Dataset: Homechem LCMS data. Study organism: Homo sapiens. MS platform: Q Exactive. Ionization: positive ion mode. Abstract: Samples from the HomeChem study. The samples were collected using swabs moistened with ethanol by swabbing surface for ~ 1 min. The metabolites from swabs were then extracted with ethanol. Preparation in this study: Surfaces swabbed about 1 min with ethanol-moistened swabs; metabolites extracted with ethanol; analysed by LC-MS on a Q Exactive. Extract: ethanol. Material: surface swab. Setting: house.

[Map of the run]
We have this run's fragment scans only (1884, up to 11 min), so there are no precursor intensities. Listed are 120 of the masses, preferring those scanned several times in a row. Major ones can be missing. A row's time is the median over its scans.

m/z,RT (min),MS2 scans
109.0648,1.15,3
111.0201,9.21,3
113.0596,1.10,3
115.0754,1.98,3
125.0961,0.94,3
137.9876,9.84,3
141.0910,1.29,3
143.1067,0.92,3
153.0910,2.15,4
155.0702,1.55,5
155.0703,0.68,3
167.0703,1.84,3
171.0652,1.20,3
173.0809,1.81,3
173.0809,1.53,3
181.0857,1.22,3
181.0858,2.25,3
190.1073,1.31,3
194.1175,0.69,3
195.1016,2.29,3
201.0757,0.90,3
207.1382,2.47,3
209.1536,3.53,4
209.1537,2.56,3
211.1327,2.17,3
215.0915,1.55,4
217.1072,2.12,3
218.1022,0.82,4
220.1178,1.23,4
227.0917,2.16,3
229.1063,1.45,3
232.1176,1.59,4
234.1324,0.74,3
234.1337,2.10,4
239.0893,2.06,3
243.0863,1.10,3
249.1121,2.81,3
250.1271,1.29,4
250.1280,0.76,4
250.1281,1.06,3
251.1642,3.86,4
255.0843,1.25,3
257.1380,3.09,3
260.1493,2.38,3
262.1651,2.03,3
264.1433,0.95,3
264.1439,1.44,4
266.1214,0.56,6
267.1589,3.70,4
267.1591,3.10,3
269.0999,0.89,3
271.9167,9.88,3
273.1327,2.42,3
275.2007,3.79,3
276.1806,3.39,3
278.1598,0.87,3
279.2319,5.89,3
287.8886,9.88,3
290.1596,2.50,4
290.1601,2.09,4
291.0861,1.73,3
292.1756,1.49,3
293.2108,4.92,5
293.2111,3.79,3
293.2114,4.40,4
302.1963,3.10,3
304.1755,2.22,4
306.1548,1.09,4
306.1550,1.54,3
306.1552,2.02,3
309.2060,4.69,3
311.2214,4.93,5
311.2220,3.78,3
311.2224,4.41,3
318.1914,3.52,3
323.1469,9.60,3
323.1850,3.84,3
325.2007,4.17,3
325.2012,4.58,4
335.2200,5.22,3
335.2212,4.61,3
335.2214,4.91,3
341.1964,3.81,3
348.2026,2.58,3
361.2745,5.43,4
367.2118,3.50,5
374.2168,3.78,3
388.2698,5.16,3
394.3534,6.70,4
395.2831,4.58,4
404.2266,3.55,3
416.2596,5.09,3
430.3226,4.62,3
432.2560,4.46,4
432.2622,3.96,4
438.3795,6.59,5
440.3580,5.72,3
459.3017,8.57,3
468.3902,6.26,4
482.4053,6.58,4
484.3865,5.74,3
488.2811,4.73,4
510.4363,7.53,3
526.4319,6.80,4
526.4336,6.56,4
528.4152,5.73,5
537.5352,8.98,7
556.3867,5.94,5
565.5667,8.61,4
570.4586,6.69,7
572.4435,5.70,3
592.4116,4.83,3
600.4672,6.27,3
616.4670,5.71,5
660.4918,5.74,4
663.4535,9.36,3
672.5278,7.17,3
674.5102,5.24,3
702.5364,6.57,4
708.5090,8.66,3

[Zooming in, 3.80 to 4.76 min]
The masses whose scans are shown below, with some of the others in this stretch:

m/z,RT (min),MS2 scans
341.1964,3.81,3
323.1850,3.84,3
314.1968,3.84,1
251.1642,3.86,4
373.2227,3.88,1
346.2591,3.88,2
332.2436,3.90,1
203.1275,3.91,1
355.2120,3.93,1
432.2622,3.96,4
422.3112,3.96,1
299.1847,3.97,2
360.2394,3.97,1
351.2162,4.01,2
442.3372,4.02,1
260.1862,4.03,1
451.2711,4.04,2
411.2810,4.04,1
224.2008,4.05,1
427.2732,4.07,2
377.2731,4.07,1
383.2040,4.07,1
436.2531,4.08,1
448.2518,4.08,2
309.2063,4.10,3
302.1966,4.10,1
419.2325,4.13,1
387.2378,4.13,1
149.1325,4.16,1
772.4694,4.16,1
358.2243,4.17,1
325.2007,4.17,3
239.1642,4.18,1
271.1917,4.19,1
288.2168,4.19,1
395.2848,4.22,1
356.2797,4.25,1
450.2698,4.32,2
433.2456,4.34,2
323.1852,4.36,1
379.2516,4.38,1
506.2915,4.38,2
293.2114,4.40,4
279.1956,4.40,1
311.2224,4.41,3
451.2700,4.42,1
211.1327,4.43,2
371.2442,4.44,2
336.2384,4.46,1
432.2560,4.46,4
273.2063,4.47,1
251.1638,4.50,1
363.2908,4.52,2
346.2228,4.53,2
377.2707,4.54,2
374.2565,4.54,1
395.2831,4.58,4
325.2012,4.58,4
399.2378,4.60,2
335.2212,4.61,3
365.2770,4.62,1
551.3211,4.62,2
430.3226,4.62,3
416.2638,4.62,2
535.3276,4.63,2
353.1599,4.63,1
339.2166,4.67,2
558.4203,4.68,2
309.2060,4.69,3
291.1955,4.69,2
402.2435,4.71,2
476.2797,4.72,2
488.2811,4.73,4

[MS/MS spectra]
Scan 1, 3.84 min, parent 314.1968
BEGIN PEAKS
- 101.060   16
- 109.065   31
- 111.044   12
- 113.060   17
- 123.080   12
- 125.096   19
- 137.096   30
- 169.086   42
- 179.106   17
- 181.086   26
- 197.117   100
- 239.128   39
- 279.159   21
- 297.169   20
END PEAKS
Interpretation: C16H28NO5+; most likely C16H24O5 as [M+NH4]+. No structure assigned. Confidence 0.93.
Assigned peaks:
297.169 C16H25O5+ (loss of NH3)
279.159 C16H23O4+ (loss of H2O + NH3)
239.128 C13H19O4+ (loss of C3H9NO)
197.117 C11H17O3+ (loss of C5H11NO2)
181.086 C10H13O3+ (loss of C6H15NO2)
179.106 C11H15O2+ (loss of C5H13NO3)
169.086 C9H13O3+ (loss of C7H15NO2)
137.096 C9H13O+ (loss of C7H15NO4)
125.096 C8H13O+ (loss of C8H15NO4)
113.060 C6H9O2+
111.044 C6H7O2+
109.065 C7H9O+
101.060 C5H9O2+

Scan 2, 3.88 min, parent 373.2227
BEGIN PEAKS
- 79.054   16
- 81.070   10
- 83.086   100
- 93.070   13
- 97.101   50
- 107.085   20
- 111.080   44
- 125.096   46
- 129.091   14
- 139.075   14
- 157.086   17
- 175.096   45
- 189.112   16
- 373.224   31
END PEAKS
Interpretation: Ion formula probably C19H33O7+. A better scan would help confirm this. Confidence 0.85.
Assigned peaks:
373.224 precursor
189.112 C9H17O4+ (loss of C10H16O3)
175.096 C8H15O4+ (loss of C11H18O3)
157.086 C8H13O3+
139.075 C8H11O2+
129.091 C7H13O2+
125.096 C8H13O+
111.080 C7H11O+
107.085 C8H11+
97.101 C7H13+
93.070 C7H9+
83.086 C6H11+
81.070 C6H9+
79.054 C6H7+

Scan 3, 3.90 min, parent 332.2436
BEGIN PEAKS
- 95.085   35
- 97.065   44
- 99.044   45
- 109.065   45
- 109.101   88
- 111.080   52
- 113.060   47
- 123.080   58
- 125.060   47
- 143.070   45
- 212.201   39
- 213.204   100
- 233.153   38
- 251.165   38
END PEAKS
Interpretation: Ion formula probably C17H34NO5+. A better scan would help confirm this. Confidence 0.78.
Assigned peaks:
251.165 C15H23O3+
233.153 C15H21O2+
212.201 C13H26NO+ (loss of C4H8O4)
143.070 C7H11O3+ (loss of C10H23NO2)
125.060 C7H9O2+
113.060 C6H9O2+
111.080 C7H11O+
109.101 C8H13+
109.065 C7H9O+
99.044 C5H7O2+
97.065 C6H9O+
95.085 C7H11+

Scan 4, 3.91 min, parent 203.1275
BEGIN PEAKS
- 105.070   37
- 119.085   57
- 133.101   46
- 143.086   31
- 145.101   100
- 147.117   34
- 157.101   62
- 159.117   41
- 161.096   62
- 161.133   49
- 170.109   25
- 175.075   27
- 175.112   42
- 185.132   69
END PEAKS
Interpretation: Ion formula probably C10H19O4+. A better scan would help confirm this.

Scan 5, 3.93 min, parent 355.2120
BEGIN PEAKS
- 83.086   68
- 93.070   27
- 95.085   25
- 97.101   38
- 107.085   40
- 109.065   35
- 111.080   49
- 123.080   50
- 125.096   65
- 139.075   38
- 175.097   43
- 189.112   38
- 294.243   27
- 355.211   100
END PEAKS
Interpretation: Ion formula probably C19H31O6+. Confidence 0.88.
Assigned peaks:
355.211 precursor
189.112 C9H17O4+ (loss of C10H14O2)
175.097 C8H15O4+ (loss of C11H16O2)
139.075 C8H11O2+
125.096 C8H13O+
111.080 C7H11O+
109.065 C7H9O+
107.085 C8H11+
97.101 C7H13+
95.085 C7H11+
93.070 C7H9+
83.086 C6H11+

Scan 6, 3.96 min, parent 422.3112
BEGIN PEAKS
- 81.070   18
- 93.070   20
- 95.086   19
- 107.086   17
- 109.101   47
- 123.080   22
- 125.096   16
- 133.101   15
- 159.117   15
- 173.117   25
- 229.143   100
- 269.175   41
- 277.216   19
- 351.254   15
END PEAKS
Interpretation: Tentatively the lipid MG 18:1;O3 (C21H40O7, [M+NH4]+). Confidence 0.69.
Assigned peaks:
351.254 C21H35O4+
277.216 C18H29O2+
229.143 C12H21O4+
173.117 C9H17O3+
159.117 C12H15+
133.101 C10H13+
125.096 C8H13O+
109.101 C8H13+
107.086 C8H11+
95.086 C7H11+
93.070 C7H9+
81.070 C6H9+

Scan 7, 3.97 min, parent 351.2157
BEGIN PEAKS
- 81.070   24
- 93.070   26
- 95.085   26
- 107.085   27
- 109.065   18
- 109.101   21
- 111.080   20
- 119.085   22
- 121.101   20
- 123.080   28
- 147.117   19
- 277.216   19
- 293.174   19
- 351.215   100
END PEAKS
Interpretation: C18H32NaO5+; most likely C18H32O5 as [M+Na]+. No structure assigned. This ion alone may not settle the call. Confidence 0.76.
Assigned peaks:
351.215 precursor
277.216 C18H29O2+
147.117 C11H15+
119.085 C9H11+
111.080 C7H11O+
109.101 C8H13+
109.065 C7H9O+
107.085 C8H11+
95.085 C7H11+
93.070 C7H9+
81.070 C6H9+

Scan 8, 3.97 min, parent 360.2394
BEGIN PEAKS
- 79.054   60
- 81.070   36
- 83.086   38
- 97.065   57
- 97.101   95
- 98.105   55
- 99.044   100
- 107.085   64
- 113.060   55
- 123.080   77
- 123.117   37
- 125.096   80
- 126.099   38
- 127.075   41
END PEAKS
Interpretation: Ion formula probably C18H34NO6+. Confidence 0.72.
Assigned peaks:
127.075 C7H11O2+
125.096 C8H13O+
123.117 C9H15+
113.060 C6H9O2+
107.085 C8H11+
99.044 C5H7O2+
97.101 C7H13+
97.065 C6H9O+
83.086 C6H11+
81.070 C6H9+
79.054 C6H7+

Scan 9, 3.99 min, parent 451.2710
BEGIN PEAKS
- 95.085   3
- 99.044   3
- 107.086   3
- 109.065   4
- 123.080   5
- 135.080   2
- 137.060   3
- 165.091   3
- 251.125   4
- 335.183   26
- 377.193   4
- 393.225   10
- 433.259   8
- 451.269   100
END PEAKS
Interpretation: By mass alone: 135.080 C9H11O+, 109.065 C7H9O+, 107.086 C8H11+, 99.044 C5H7O2+, 95.085 C7H11+.

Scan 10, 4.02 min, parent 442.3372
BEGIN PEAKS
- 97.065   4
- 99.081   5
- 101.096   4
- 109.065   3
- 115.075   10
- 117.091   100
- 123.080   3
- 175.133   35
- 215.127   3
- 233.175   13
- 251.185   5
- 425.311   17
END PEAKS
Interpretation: Likely PPG (7), CC(O)COC(C)COC(C)COC(C)COC(C)COC(C)COC(C)CO or a close isomer (C21H44O8, [M+NH4]+). Confidence 0.79. Likely class: Organooxygen compounds.
Possible structures for C21H44O8 [M+NH4]+ (probability):
PPG (7), CC(O)COC(C)COC(C)COC(C)COC(C)COC(C)COC(C)CO, p=43%
OCCCOCCCOCCCOCCCOCCCOCCCOCCCO, p=10%
CC(O)COCC(C)OCC(C)OCC(C)OCC(C)OCC(C)OCC(C)O, p=7%
something else, p=40%
Assigned peaks:
425.311 C21H45O8+ (loss of NH3)
251.185 C12H27O5+ (loss of C9H21NO3)
233.175 C12H25O4+
175.133 C9H19O3+
117.091 C6H13O2+
115.075 C6H11O2+
101.096 C6H13O+
99.081 C6H11O+

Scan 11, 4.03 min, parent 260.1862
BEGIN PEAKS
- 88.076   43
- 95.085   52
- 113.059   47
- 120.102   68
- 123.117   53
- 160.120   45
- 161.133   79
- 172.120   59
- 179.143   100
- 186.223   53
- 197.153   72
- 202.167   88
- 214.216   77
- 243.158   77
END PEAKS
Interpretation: Ion formula probably C13H26NO4+. Confidence 0.81.
Assigned peaks:
243.158 C13H23O4+ (loss of NH3)
197.153 C12H21O2+ (loss of CH5NO2)
179.143 C12H19O+
161.133 C12H17+
123.117 C9H15+ (loss of C4H11NO4)
120.102 C5H14NO2+ (loss of C8H12O2)
113.059 C6H9O2+ (loss of C7H17NO2)
95.085 C7H11+ (loss of C6H15NO4)
88.076 C4H10NO+ (loss of C9H16O3)

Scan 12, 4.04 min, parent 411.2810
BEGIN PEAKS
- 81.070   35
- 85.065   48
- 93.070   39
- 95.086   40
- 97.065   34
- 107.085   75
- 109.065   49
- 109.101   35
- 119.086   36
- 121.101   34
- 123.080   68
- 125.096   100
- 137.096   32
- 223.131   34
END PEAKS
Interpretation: By mass alone: 137.096 C9H13O+, 125.096 C8H13O+, 119.086 C9H11+, 109.101 C8H13+, 109.065 C7H9O+, 107.085 C8H11+, 97.065 C6H9O+, 95.086 C7H11+, 93.070 C7H9+, 85.065 C5H9O+, 81.070 C6H9+.

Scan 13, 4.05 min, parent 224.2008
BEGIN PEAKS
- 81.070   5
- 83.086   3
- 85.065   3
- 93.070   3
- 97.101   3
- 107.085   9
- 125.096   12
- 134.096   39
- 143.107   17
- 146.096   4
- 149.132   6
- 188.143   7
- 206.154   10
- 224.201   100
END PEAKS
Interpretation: Ion formula probably C14H26NO+.

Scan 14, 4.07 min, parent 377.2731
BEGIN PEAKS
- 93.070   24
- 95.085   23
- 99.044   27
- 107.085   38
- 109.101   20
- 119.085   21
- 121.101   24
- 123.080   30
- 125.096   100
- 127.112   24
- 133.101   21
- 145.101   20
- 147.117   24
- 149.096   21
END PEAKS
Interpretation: Tentative formulas, best first: C20H41O4S+ 0.28. By mass alone: 149.096 C10H13O+, 147.117 C11H15+, 145.101 C11H13+, 133.101 C10H13+, 127.112 C8H15O+, 125.096 C8H13O+, 119.085 C9H11+, 109.101 C8H13+, 107.085 C8H11+, 99.044 C5H7O2+, 95.085 C7H11+, 93.070 C7H9+.

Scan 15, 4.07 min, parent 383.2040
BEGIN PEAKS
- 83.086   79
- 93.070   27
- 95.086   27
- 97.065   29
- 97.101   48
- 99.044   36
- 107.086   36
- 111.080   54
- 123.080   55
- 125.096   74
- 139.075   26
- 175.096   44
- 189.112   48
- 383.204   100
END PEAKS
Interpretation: Ion formula probably C18H32NaO7+. This ion alone may not settle the call. Confidence 0.65.
Assigned peaks:
383.204 precursor
189.112 C9H17O4+ (loss of C9H15NaO3)
175.096 C8H15O4+
139.075 C8H11O2+
125.096 C8H13O+
111.080 C7H11O+
107.086 C8H11+
99.044 C5H7O2+
97.101 C7H13+
97.065 C6H9O+
95.086 C7H11+
93.070 C7H9+
83.086 C6H11+

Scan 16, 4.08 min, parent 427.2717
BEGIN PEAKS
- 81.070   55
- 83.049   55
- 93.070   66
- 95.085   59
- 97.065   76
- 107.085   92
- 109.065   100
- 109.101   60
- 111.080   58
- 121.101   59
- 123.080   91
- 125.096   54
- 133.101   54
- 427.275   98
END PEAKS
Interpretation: By mass alone: 133.101 C10H13+, 125.096 C8H13O+, 111.080 C7H11O+, 109.101 C8H13+, 109.065 C7H9O+, 107.085 C8H11+, 97.065 C6H9O+, 95.085 C7H11+, 93.070 C7H9+, 83.049 C5H7O+, 81.070 C6H9+.

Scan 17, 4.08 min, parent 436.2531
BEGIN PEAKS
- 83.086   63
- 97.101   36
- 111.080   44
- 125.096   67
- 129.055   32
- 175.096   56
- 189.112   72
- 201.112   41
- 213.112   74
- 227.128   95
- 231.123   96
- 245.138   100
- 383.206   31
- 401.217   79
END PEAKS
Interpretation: Ion formula probably C20H38NO9+.
Assigned peaks:
401.217 C20H33O8+ (loss of H2O + NH3)
383.206 C20H31O7+ (loss of 2 H2O + NH3)
245.138 C12H21O5+ (loss of C8H17NO4)
231.123 C11H19O5+
227.128 C12H19O4+
213.112 C11H17O4+
201.112 C10H17O4+
189.112 C9H17O4+
175.096 C8H15O4+
129.055 C6H9O3+
125.096 C8H13O+
111.080 C7H11O+
97.101 C7H13+
83.086 C6H11+

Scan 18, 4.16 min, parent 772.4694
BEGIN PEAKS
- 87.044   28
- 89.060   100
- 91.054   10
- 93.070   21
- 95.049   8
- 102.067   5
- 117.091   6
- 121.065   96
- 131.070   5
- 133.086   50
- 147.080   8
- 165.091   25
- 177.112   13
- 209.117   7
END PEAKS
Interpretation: Likely OCCOCCOCCOCCOCCOCCOCCOCCOCCOCCOCCOCCOCCOCCOCCOc1ccccc1 (C36H66O16, [M+NH4]+). Confidence 0.72. Likely class: Phenol ethers.
Possible structures for C36H66O16 [M+NH4]+ (probability):
OCCOCCOCCOCCOCCOCCOCCOCCOCCOCCOCCOCCOCCOCCOCCOc1ccccc1, p=72%
something else, p=28%
Assigned peaks:
209.117 C12H17O3+ (piece *CCOCCOCCOc1ccccc1)
177.112 C8H17O4+ (piece *CCOCCOCCOCCO)
165.091 C10H13O2+ (piece *CCOCCOc1ccccc1)
147.080 C10H11O+
133.086 C6H13O3+ (piece *CCOCCOCCO)
131.070 C6H11O3+
121.065 C8H9O+ (piece *CCOc1ccccc1)
117.091 C6H13O2+
95.049 C6H7O+ (piece *Oc1ccccc1)
93.070 C7H9+
91.054 C7H7+
89.060 C4H9O2+ (piece *CCOCCO)
87.044 C4H7O2+

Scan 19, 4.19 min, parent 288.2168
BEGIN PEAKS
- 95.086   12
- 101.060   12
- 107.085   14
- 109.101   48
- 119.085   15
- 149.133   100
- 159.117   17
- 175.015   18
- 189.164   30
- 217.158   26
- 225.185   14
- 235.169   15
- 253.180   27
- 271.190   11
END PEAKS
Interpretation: Composition C15H30NO4+; not identified further. Confidence 1.00.
Assigned peaks:
271.190 C15H27O4+ (loss of NH3)
253.180 C15H25O3+ (loss of H2O + NH3)
235.169 C15H23O2+ (loss of 2 H2O + NH3)
225.185 C14H25O2+ (loss of CH5NO2)
217.158 C15H21O+
189.164 C14H21+
159.117 C12H15+
149.133 C11H17+
119.085 C9H11+
109.101 C8H13+ (loss of C7H17NO4)
107.085 C8H11+
101.060 C5H9O2+ (loss of C10H21NO2)
95.086 C7H11+ (loss of C8H19NO4)

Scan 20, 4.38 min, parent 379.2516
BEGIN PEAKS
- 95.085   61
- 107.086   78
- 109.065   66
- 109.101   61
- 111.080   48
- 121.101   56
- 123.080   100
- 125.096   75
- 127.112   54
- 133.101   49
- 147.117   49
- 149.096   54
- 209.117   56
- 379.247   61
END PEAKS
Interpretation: Best formula C19H38O5S as [M+H]+; not identified further.
Assigned peaks:
379.247 precursor
149.096 C10H13O+
147.117 C11H15+
133.101 C10H13+
127.112 C8H15O+
125.096 C8H13O+
111.080 C7H11O+
109.101 C8H13+
109.065 C7H9O+
107.086 C8H11+
95.085 C7H11+

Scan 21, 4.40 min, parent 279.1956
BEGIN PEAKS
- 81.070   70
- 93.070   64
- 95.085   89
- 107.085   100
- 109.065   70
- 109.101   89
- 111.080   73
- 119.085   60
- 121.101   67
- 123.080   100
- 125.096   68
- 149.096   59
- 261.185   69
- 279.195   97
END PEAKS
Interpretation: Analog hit: a known compound | CC1=C(CCC(C)CC(=O)O)C2(C)CCCC(C)(C)C2C(=O)C1 | [M+H]+ | delta -42.0470 | -C3H6. Likely C17H26O3, observed as [M+H]+. Treat the relationship as a lead only.
Assigned peaks:
279.195 precursor
261.185 C17H25O2+ (loss of H2O)
149.096 C10H13O+ (loss of C7H14O2)
119.085 C9H11+ (loss of C8H16O3)
109.101 C8H13+ (loss of C9H14O3)
109.065 C7H9O+ (loss of C10H18O2)
107.085 C8H11+ (loss of C9H16O3)
95.085 C7H11+ (loss of C10H16O3)
93.070 C7H9+ (loss of C10H18O3)
81.070 C6H9+ (loss of C11H18O3)

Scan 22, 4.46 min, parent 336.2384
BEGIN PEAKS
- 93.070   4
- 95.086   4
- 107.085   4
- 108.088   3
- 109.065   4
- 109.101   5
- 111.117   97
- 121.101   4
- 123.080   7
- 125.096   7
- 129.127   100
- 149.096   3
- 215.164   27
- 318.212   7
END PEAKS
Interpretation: C16H34NO6+; most likely C16H30O6 as [M+NH4]+. No structure assigned. Confidence 0.97.
Assigned peaks:
215.164 C12H23O3+ (loss of C4H11NO3)
129.127 C8H17O+
125.096 C8H13O+
111.117 C8H15+
109.101 C8H13+
109.065 C7H9O+
107.085 C8H11+

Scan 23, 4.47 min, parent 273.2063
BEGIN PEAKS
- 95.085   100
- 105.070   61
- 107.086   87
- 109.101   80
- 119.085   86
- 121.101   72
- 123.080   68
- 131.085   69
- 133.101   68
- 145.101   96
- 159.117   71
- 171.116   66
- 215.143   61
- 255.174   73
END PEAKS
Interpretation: C15H29O4+; most likely C15H28O4 as [M+H]+. No structure assigned. Confidence 0.73.
Assigned peaks:
171.116 C13H15+
159.117 C12H15+
145.101 C11H13+
133.101 C10H13+
131.085 C10H11+
119.085 C9H11+
109.101 C8H13+ (loss of C7H16O4)
107.086 C8H11+
105.070 C8H9+
95.085 C7H11+ (loss of C8H18O4)

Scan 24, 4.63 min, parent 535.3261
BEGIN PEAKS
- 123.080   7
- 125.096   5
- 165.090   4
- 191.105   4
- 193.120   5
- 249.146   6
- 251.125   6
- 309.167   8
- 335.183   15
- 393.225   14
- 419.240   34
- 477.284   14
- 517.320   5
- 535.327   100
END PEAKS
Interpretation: By mass alone: 125.096 C8H13O+.

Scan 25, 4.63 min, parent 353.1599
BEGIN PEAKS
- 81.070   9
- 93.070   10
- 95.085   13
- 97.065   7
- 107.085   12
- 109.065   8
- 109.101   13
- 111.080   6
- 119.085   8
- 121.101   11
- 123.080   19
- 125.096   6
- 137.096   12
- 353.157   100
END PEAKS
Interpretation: Tentative formulas, best first: C18H25O7+ 0.88. If right, neutral C18H24O7, [M+H]+. Under C18H25O7+: fragment formulas: 137.096 C9H13O+, 125.096 C8H13O+, 119.085 C9H11+, 111.080 C7H11O+, 109.101 C8H13+, 109.065 C7H9O+, 107.085 C8H11+, 97.065 C6H9O+, 95.085 C7H11+, 93.070 C7H9+, 81.070 C6H9+.

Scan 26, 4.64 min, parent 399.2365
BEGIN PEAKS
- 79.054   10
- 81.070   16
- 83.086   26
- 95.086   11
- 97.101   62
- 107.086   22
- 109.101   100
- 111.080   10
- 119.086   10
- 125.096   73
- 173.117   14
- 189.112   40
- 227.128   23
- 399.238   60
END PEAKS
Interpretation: C21H35O7+; most likely C21H34O7 as [M+H]+. No structure assigned. Confidence 0.73.
Assigned peaks:
399.238 precursor
227.128 C12H19O4+ (loss of C9H16O3)
189.112 C9H17O4+
173.117 C9H17O3+
125.096 C8H13O+
119.086 C9H11+
111.080 C7H11O+
109.101 C8H13+
107.086 C8H11+
97.101 C7H13+
95.086 C7H11+
83.086 C6H11+
81.070 C6H9+
79.054 C6H7+

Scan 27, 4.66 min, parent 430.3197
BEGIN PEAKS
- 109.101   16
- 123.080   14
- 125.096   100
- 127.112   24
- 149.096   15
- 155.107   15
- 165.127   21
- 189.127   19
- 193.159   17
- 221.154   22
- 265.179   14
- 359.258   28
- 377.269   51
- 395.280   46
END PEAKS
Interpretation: By mass alone: 165.127 C11H17O+, 155.107 C9H15O2+, 149.096 C10H13O+, 127.112 C8H15O+, 125.096 C8H13O+, 109.101 C8H13+.

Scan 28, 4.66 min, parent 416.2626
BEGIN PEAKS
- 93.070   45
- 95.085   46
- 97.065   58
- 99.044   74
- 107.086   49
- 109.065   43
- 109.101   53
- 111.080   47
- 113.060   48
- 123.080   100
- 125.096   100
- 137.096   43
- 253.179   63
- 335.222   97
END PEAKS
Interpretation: Elutes with scan 26, and the two masses fit one molecule, C21H34O7, as [M+H]+ there and [M+NH4]+ here. The ion is then C21H38NO7+.
Assigned peaks:
335.222 C20H31O4+
253.179 C15H25O3+ (loss of C6H13NO4)
137.096 C9H13O+
125.096 C8H13O+
113.060 C6H9O2+
111.080 C7H11O+
109.101 C8H13+
109.065 C7H9O+
107.086 C8H11+
99.044 C5H7O2+
97.065 C6H9O+
95.085 C7H11+
93.070 C7H9+

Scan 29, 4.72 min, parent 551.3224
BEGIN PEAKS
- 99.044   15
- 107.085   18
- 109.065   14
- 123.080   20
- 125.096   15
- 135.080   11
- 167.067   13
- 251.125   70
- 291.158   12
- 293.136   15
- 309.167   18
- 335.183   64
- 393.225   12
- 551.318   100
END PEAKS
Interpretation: By mass alone: 135.080 C9H11O+, 125.096 C8H13O+, 109.065 C7H9O+, 107.085 C8H11+, 99.044 C5H7O2+.

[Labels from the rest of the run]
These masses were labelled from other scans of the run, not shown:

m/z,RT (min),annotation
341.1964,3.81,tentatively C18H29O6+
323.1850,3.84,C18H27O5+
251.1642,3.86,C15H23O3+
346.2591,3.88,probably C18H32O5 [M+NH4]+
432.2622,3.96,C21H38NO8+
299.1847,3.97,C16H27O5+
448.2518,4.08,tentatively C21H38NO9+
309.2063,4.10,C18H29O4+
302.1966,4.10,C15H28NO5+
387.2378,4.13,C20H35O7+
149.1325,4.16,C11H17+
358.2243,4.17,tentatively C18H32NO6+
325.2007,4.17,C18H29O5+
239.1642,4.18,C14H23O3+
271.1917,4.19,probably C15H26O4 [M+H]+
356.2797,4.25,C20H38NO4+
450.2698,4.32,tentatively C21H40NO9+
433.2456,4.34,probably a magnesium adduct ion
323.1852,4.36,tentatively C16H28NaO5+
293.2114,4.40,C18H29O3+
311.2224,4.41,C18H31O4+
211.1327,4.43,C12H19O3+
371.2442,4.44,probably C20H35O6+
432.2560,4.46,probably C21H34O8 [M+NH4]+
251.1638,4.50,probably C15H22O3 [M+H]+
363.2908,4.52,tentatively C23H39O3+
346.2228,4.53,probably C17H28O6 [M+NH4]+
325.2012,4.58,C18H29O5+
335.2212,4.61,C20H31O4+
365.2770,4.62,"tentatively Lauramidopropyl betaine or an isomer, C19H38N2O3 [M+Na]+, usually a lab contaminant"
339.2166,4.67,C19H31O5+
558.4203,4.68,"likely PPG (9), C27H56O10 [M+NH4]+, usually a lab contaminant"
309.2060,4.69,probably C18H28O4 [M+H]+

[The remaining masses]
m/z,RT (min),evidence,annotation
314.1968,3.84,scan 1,probably C16H24O5 [M+NH4]+
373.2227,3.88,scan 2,tentatively C19H33O7+
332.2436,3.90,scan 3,tentatively C17H34NO5+
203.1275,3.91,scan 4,tentatively C10H19O4+
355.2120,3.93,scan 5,tentatively C19H31O6+
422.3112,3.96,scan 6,"tentatively MG 18:1;O3, C21H40O7 [M+NH4]+"
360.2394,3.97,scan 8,tentatively C18H34NO6+
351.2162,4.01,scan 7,probably C18H32O5 [M+Na]+
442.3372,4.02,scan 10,"likely PPG (7) or an isomer, C21H44O8 [M+NH4]+, usually a lab contaminant"
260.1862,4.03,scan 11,tentatively C13H26NO4+
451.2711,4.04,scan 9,unknown
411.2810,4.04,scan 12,unknown
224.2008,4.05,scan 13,tentatively C14H26NO+
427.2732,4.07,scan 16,unknown
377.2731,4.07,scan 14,unknown
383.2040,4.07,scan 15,tentatively C18H32NaO7+
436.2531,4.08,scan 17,tentatively C20H38NO9+
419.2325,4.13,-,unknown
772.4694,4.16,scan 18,"likely OCCOCCOCCOCCOCCOCCOCCOCCOCCOCCOCCOCCOCCOCCOCCOc1ccccc1, C36H66O16 [M+NH4]+, usually a lab contaminant"
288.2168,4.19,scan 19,C15H30NO4+
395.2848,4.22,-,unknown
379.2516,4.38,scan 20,probably C19H38O5S [M+H]+
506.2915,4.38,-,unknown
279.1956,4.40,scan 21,probably C17H26O3 [M+H]+
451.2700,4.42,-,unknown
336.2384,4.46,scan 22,probably C16H30O6 [M+NH4]+
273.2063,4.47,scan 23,probably C15H28O4 [M+H]+
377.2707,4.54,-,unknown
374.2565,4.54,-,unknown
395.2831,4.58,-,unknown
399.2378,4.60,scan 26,probably C21H34O7 [M+H]+
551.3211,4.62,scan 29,unknown
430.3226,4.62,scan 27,unknown
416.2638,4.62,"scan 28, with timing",probably [M+NH4]+ of the molecule that gives 399.2378 (C21H34O7)
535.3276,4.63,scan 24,unknown
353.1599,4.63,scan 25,unknown
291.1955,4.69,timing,probably [M+H-H2O]+ of the molecule that gives 309.2060 (C18H28O4)
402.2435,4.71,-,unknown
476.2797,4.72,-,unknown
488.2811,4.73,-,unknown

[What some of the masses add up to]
- At 4.60 min, 2 masses probably come from one molecule, C21H34O7: 399.2378 [M+H]+ and 416.2638 [M+NH4]+.
- At 4.69 min, 2 masses probably come from one molecule, C18H28O4: 309.2060 [M+H]+ and 291.1955 [M+H-H2O]+.